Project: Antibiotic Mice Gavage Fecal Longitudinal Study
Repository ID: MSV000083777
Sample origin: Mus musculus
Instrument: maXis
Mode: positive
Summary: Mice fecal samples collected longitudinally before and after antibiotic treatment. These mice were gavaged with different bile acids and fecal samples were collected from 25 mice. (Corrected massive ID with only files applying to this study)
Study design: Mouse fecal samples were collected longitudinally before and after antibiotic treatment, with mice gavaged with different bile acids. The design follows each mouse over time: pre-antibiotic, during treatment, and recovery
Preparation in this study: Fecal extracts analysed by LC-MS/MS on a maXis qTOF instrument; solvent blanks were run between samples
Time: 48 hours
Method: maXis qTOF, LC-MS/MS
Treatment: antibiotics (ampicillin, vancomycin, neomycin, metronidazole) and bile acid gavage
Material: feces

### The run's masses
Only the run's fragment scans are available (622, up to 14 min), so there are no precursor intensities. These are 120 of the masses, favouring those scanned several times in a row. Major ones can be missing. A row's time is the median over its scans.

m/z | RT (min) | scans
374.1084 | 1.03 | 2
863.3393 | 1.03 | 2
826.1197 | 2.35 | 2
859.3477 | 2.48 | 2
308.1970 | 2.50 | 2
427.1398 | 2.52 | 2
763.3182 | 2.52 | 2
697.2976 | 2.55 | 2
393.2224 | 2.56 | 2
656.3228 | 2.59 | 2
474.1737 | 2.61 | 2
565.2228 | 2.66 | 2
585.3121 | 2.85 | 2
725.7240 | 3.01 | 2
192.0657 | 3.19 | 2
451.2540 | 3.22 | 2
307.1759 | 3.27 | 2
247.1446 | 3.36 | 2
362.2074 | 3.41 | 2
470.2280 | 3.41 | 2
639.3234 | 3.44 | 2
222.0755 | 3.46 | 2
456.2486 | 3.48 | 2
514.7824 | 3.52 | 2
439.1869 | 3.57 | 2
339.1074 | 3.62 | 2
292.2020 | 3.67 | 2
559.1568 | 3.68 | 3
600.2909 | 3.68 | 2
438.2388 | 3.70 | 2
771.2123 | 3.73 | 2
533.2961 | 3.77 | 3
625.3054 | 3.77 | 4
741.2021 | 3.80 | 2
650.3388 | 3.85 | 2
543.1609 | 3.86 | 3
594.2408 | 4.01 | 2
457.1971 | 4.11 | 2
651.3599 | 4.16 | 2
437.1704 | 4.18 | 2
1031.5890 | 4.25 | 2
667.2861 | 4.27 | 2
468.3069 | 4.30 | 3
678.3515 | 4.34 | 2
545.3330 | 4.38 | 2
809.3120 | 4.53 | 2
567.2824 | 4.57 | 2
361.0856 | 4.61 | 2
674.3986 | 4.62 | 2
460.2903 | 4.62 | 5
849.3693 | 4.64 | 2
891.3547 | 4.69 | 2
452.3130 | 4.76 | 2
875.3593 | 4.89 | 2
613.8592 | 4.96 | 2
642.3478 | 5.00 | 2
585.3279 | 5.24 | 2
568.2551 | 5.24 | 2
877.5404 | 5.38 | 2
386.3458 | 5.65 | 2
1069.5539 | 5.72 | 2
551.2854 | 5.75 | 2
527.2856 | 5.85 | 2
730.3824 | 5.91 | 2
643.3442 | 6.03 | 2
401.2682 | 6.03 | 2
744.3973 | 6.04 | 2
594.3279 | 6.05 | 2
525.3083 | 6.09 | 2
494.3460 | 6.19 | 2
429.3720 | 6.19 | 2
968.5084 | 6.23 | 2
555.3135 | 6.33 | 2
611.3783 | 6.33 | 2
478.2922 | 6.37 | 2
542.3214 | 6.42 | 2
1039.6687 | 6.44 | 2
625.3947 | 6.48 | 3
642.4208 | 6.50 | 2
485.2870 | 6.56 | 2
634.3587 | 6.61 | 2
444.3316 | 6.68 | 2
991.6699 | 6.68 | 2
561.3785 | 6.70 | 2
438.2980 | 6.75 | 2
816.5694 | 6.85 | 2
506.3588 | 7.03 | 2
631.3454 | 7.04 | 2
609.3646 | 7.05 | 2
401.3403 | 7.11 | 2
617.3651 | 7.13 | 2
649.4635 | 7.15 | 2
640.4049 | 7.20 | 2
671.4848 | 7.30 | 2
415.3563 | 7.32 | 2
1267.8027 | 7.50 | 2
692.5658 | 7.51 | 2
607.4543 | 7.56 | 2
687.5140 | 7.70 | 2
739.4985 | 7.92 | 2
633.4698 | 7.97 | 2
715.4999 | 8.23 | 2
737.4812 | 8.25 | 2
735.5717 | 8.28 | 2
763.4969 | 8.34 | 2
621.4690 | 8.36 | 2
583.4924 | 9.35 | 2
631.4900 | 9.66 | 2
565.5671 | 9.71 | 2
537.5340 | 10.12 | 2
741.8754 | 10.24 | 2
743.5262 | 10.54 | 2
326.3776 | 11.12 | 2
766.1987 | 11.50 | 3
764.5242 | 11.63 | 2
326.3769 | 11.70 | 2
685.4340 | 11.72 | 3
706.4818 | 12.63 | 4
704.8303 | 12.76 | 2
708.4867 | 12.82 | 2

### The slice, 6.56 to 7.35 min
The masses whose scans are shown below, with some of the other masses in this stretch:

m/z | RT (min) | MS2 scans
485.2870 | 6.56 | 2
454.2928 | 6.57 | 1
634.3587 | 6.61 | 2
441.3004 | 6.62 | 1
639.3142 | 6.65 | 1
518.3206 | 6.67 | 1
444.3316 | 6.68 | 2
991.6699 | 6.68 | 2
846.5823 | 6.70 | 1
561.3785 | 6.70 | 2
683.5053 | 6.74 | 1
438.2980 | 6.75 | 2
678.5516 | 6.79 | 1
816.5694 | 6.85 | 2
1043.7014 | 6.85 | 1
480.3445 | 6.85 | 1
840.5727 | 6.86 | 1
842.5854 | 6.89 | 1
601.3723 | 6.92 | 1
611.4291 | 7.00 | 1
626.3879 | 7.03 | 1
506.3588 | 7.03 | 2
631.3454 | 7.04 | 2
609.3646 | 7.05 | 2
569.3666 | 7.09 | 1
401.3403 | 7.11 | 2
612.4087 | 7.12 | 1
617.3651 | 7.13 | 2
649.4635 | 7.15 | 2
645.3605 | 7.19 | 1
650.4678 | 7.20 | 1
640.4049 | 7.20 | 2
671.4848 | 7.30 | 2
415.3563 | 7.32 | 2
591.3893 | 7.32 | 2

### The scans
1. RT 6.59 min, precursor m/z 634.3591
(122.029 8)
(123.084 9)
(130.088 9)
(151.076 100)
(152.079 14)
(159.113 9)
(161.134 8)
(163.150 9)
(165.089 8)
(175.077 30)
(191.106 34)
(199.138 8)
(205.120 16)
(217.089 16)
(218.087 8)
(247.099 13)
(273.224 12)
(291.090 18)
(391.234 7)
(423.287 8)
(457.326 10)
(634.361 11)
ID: Tentative composition C34H52NO10+. A better scan would help confirm this. (p = 0.78).
Assigned peaks: 151.076 = C9H11O2+; 191.106 = C12H15O2+; 247.099 = C17H13NO+•; 423.287 = C28H39O3+; 634.361 = C34H52NO10+ precursor

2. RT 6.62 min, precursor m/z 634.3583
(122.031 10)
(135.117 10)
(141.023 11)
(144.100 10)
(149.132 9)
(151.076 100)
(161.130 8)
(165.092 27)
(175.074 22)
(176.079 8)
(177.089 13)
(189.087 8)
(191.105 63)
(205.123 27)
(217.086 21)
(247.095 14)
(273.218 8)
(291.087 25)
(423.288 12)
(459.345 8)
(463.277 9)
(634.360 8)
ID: Tentative composition C34H52NO10+. A better scan would help confirm this.

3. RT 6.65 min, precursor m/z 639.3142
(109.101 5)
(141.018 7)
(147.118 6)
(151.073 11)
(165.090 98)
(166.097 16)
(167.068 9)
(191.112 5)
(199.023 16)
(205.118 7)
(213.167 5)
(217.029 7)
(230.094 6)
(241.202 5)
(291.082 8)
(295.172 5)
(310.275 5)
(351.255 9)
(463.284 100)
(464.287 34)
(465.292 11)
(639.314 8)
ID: Tentative composition C34H48NaO10+. (p = 0.60).
Assigned peaks: 109.101 = C8H13+; 141.018 = C6H5O4+; 151.073 = C7H12NaO2+; 165.090 = C10H13O2+; 167.068 = C7H12NaO3+; 199.023 = C8H7O6+; 291.082 = C13H16NaO6+; 463.284 = C30H39O4+ (loss of C4H9NaO6); 639.314 = C34H48NaO10+ precursor

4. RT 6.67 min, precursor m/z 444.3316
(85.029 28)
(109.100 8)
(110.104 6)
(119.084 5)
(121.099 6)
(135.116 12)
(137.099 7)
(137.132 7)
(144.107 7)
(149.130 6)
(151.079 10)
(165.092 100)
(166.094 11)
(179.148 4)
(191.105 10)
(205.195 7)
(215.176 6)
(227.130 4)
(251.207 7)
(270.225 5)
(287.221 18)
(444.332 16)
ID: Tentative composition C24H46NO6+. (p = 0.53).
Assigned peaks: 85.029 = C4H5O2+; 109.100 = C8H13+; 119.084 = C9H11+; 135.116 = C10H15+; 137.132 = C10H17+; 165.092 = C10H13O2+; 205.195 = C15H25+; 287.221 = C16H31O4+ (loss of C8H15NO2); 444.332 = C24H46NO6+ precursor

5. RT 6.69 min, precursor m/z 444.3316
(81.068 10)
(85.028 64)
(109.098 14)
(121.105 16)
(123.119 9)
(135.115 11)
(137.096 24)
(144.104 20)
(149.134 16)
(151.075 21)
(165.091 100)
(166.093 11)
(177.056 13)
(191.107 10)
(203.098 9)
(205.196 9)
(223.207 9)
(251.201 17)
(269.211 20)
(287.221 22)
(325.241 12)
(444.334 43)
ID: Tentative composition C24H46NO6+. (p = 0.64).
Assigned peaks: 85.028 = C4H5O2+; 137.096 = C9H13O+; 151.075 = C9H11O2+; 165.091 = C10H13O2+; 191.107 = C12H15O2+; 269.211 = C16H29O3+ (loss of C8H17NO3); 287.221 = C16H31O4+ (loss of C8H15NO2); 325.241 = C22H31NO+•; 444.334 = C24H46NO6+ precursor

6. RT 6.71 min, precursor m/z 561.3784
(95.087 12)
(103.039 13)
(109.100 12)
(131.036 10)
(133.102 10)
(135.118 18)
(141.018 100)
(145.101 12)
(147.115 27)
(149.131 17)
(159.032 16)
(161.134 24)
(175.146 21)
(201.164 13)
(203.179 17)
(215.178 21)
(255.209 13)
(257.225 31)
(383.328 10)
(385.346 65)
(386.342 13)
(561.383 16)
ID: Tentative composition C33H53O7+. (p = 0.53).
Assigned peaks: 103.039 = C4H7O3+; 109.100 = C8H13+; 133.102 = C10H13+; 141.018 = C6H5O4+; 145.101 = C11H13+; 201.164 = C15H21+; 203.179 = C15H23+; 215.178 = C16H23+; 385.346 = C27H45O+ (loss of C6H8O6); 561.383 = C33H53O7+ precursor

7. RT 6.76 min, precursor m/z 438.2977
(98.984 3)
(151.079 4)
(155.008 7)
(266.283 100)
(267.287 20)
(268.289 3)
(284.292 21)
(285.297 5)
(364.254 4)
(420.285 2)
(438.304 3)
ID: A weak lead: LPE O-16:1, C21H44NO6P, [M+H]+. A better scan would help confirm this. (p = 0.53).
Assigned peaks: 266.283 = C18H36N+ (loss of C3H9O6P)

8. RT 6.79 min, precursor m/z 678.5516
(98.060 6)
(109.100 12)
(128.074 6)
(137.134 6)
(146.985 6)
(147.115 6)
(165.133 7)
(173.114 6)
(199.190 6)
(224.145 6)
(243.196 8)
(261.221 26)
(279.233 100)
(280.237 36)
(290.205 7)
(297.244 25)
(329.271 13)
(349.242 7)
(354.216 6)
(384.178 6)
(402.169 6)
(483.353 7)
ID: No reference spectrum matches. No confident formula. Small ions: 109.100 C8H13+, 98.060 C5H8NO+.

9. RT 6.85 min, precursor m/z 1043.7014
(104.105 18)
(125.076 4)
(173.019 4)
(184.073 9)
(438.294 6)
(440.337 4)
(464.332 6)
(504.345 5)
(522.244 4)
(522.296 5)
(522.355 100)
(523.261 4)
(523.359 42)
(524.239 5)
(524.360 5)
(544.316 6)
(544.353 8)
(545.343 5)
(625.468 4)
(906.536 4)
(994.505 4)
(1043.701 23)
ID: The ion is C52H105N2O14P2+. Some main peaks are unassigned, so the spectrum may be mixed.

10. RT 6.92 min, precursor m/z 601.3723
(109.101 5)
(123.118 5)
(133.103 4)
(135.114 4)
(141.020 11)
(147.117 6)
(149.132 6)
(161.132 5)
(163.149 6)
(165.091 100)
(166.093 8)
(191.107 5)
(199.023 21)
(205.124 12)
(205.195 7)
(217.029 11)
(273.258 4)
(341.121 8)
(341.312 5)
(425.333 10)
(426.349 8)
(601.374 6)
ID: Tentative composition C35H53O8+. A better scan would help confirm this. (p = 0.78).
Assigned peaks: 109.101 = C8H13+; 147.117 = C11H15+; 149.132 = C11H17+; 161.132 = C12H17+; 165.091 = C10H13O2+; 191.107 = C12H15O2+; 199.023 = C8H7O6+; 205.195 = C15H25+; 273.258 = C20H33+; 341.121 = C16H21O8+; 601.374 = C35H53O8+ precursor

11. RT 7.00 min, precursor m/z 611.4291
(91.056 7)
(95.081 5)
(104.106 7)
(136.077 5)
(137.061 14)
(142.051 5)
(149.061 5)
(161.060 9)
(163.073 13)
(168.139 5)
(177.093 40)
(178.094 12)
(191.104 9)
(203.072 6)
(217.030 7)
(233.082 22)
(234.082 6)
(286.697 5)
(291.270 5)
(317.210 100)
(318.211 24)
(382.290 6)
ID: Tentative composition C36H60NaO6+. A better scan would help confirm this. (p = 0.70).
Assigned peaks: 161.060 = C10H9O2+; 163.073 = C8H12NaO2+; 191.104 = C10H16NaO2+; 317.210 = C20H29O3+

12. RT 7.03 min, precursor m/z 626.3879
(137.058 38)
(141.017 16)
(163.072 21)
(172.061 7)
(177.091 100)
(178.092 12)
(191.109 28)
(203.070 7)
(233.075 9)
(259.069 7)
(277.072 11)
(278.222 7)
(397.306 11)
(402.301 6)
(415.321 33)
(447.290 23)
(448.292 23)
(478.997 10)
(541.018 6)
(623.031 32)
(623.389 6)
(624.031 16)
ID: Tentative composition C33H56NO10+. A better scan would help confirm this.

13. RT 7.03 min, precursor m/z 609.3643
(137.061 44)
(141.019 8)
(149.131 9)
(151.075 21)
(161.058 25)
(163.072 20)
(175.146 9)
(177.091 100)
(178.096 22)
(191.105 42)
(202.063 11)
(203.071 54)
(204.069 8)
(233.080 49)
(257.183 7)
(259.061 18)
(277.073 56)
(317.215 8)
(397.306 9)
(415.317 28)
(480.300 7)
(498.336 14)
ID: The ion is C33H53O10+. A better scan would help confirm this.

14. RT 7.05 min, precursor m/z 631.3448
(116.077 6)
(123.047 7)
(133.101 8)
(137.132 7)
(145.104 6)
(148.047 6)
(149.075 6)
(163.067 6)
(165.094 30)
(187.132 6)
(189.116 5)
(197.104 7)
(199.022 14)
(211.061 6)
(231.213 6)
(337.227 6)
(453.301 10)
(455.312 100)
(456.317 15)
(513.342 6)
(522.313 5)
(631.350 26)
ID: Tentative composition C33H52NaO10+. (p = 0.83).
Assigned peaks: 133.101 = C10H13+; 137.132 = C10H17+; 187.132 = C10H19O3+; 199.022 = C6H8NaO6+; 453.301 = C29H41O4+; 455.312 = C27H44NaO4+ (loss of C6H8O6); 513.342 = C28H49O8+ (loss of C5H3NaO2); 631.350 = C33H52NaO10+ precursor

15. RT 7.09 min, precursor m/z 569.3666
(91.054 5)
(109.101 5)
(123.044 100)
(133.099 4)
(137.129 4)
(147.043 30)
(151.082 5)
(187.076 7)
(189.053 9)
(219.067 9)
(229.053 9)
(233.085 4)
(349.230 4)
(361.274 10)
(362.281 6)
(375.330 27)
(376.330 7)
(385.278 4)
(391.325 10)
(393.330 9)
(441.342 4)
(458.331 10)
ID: Ion C31H53O9+, likely [M+H]+ of C31H52O9; structure open. A better scan would help confirm this. (p = 0.89).
Assigned peaks: 91.054 = C7H7+; 109.101 = C8H13+; 123.044 = C7H7O2+; 187.076 = C12H11O2+; 361.274 = C23H37O3+

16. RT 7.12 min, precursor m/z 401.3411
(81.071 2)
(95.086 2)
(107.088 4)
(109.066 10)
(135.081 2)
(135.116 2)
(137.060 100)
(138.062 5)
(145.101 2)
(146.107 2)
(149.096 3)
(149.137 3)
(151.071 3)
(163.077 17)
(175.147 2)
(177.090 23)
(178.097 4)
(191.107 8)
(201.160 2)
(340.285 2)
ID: Tentative composition C27H45O2+. A better scan would help confirm this. (p = 0.83).
Assigned peaks: 137.060 = C8H9O2+; 177.090 = C11H13O2+; 191.107 = C12H15O2+
Ranked candidates for C27H44O2 [M+H]+: 11% 2,8-dimethyl-2-(4,8,12-trimethyltridecyl)chromen-6-ol, Cc1cc(O)cc2c1OC(C)(CCCC(C)CCCC(C)CCCC(C)C)C=C2; 4% CC(=CCCC1(C)CCc2cc(O)cc(C)c2O1)CCCC(C)CCCC(C)C; 3% CC(=CCCC(C)CCCC1(C)CCc2cc(O)cc(C)c2O1)CCCC(C)C; 3% CC(C)=CCCC(C)CCCC(C)CCCC1(C)CCc2cc(O)cc(C)c2O1; 79% other

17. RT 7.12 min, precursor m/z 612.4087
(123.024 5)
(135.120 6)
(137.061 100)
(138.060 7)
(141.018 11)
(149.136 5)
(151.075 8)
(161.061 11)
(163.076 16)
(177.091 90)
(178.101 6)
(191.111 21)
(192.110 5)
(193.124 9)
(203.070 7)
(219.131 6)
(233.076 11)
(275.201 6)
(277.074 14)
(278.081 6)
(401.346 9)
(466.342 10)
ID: Tentative composition C33H58NO9+. A better scan would help confirm this.

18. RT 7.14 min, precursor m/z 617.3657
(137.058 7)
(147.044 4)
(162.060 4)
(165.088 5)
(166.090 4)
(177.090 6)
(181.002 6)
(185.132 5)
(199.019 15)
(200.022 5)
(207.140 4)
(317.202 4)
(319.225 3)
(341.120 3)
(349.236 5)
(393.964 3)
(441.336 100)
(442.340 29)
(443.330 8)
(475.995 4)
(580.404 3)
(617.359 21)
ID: Ion C33H54NaO9+, likely [M+Na]+ of C33H54O9; structure open. (p = 0.79).
Assigned peaks: 137.058 = C8H9O2+; 165.088 = C8H14NaO2+; 177.090 = C11H13O2+; 185.132 = C14H17+; 441.336 = C29H45O3+ (loss of C4H9NaO6); 443.330 = C32H43O+; 617.359 = C33H54NaO9+ precursor

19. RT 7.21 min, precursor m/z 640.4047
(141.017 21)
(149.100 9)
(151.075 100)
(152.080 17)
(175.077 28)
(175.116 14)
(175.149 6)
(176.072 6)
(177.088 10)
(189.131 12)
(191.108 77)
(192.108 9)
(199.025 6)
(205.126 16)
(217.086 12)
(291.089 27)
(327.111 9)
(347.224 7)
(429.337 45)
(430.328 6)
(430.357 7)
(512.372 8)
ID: Tentative composition C34H58NO10+. A better scan would help confirm this. (p = 0.79).
Assigned peaks: 141.017 = C6H5O4+; 151.075 = C9H11O2+; 175.149 = C13H19+; 217.086 = C13H13O3+; 291.089 = C18H13NO3+•; 429.337 = C28H45O3+; 512.372 = C32H50NO4+

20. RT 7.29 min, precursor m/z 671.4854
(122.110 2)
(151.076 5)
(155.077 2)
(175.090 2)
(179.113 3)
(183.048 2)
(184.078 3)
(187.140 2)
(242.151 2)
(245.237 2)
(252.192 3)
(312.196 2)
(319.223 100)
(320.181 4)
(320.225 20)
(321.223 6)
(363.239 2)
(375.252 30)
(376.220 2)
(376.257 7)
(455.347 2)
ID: Tentative composition C39H68NaO7+.
Assigned peaks: 151.076 = C9H11O2+; 319.223 = C18H32NaO3+; 375.252 = C23H35O4+

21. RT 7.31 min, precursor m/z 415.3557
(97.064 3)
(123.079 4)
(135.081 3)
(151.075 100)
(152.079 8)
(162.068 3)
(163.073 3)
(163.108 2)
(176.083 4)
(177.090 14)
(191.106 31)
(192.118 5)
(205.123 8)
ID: Tentative composition C28H47O2+. (p = 0.87). Class: Prenol lipids.
Assigned peaks: 123.079 = C8H11O+; 151.075 = C9H11O2+; 177.090 = C11H13O2+; 191.106 = C12H15O2+
Ranked candidates for C28H46O2 [M+H]+: 23% CC(C)=CCCC(C)CCCC(C)CCCC1(C)CCc2cc(O)c(C)c(C)c2O1; 13% CC(C)=CCCC(C)CCCC(C)CCCC1(C)CCc2c(C)c(O)cc(C)c2O1; 64% other

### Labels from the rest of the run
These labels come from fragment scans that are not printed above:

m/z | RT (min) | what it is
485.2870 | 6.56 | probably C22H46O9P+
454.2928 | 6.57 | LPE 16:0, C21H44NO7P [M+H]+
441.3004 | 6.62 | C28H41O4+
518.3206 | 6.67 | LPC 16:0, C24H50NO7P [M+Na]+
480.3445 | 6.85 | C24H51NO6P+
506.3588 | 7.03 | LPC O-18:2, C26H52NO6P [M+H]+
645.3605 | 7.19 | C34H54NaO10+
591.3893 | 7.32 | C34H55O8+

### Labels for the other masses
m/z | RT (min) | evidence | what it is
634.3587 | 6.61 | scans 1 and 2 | tentatively C34H52NO10+
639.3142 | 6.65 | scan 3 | tentatively C34H48NaO10+
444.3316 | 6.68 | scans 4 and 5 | tentatively C24H46NO6+
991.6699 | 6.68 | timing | probably [2M+H]+ of the molecule that gives 518.3206 (LPC 16:0)
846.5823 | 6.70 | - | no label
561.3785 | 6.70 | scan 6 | tentatively C33H53O7+
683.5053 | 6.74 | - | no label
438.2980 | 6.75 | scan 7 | tentatively LPE O-16:1, C21H44NO6P [M+H]+
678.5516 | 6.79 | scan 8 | no label
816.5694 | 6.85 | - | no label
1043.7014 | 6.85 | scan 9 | probably C52H105N2O14P2+ (the spectrum may be mixed)
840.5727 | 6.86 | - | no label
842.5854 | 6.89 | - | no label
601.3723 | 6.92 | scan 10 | tentatively C35H53O8+
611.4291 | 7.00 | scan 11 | tentatively C36H60NaO6+
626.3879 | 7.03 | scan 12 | tentatively C33H56NO10+
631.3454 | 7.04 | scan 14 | tentatively C33H52NaO10+
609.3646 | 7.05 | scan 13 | probably C33H53O10+
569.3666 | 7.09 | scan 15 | probably C31H52O9 [M+H]+
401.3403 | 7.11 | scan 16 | tentatively C27H45O2+
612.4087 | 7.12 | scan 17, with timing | probably [M+NH4]+ of the molecule that gives 617.3651 (C33H54O9)
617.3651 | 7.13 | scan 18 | probably C33H54O9 [M+Na]+
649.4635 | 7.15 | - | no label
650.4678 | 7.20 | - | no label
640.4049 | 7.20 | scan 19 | tentatively C34H58NO10+
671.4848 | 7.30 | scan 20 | tentatively C39H68NaO7+
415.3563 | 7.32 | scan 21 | tentatively C28H47O2+

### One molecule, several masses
- At 6.67 min, 2 masses probably come from one molecule, LPC 16:0 (C24H50NO7P): 518.3206 [M+Na]+ and 991.6699 [2M+H]+.
- At 7.13 min, 2 masses probably come from one molecule, C33H54O9: 617.3651 [M+Na]+ and 612.4087 [M+NH4]+.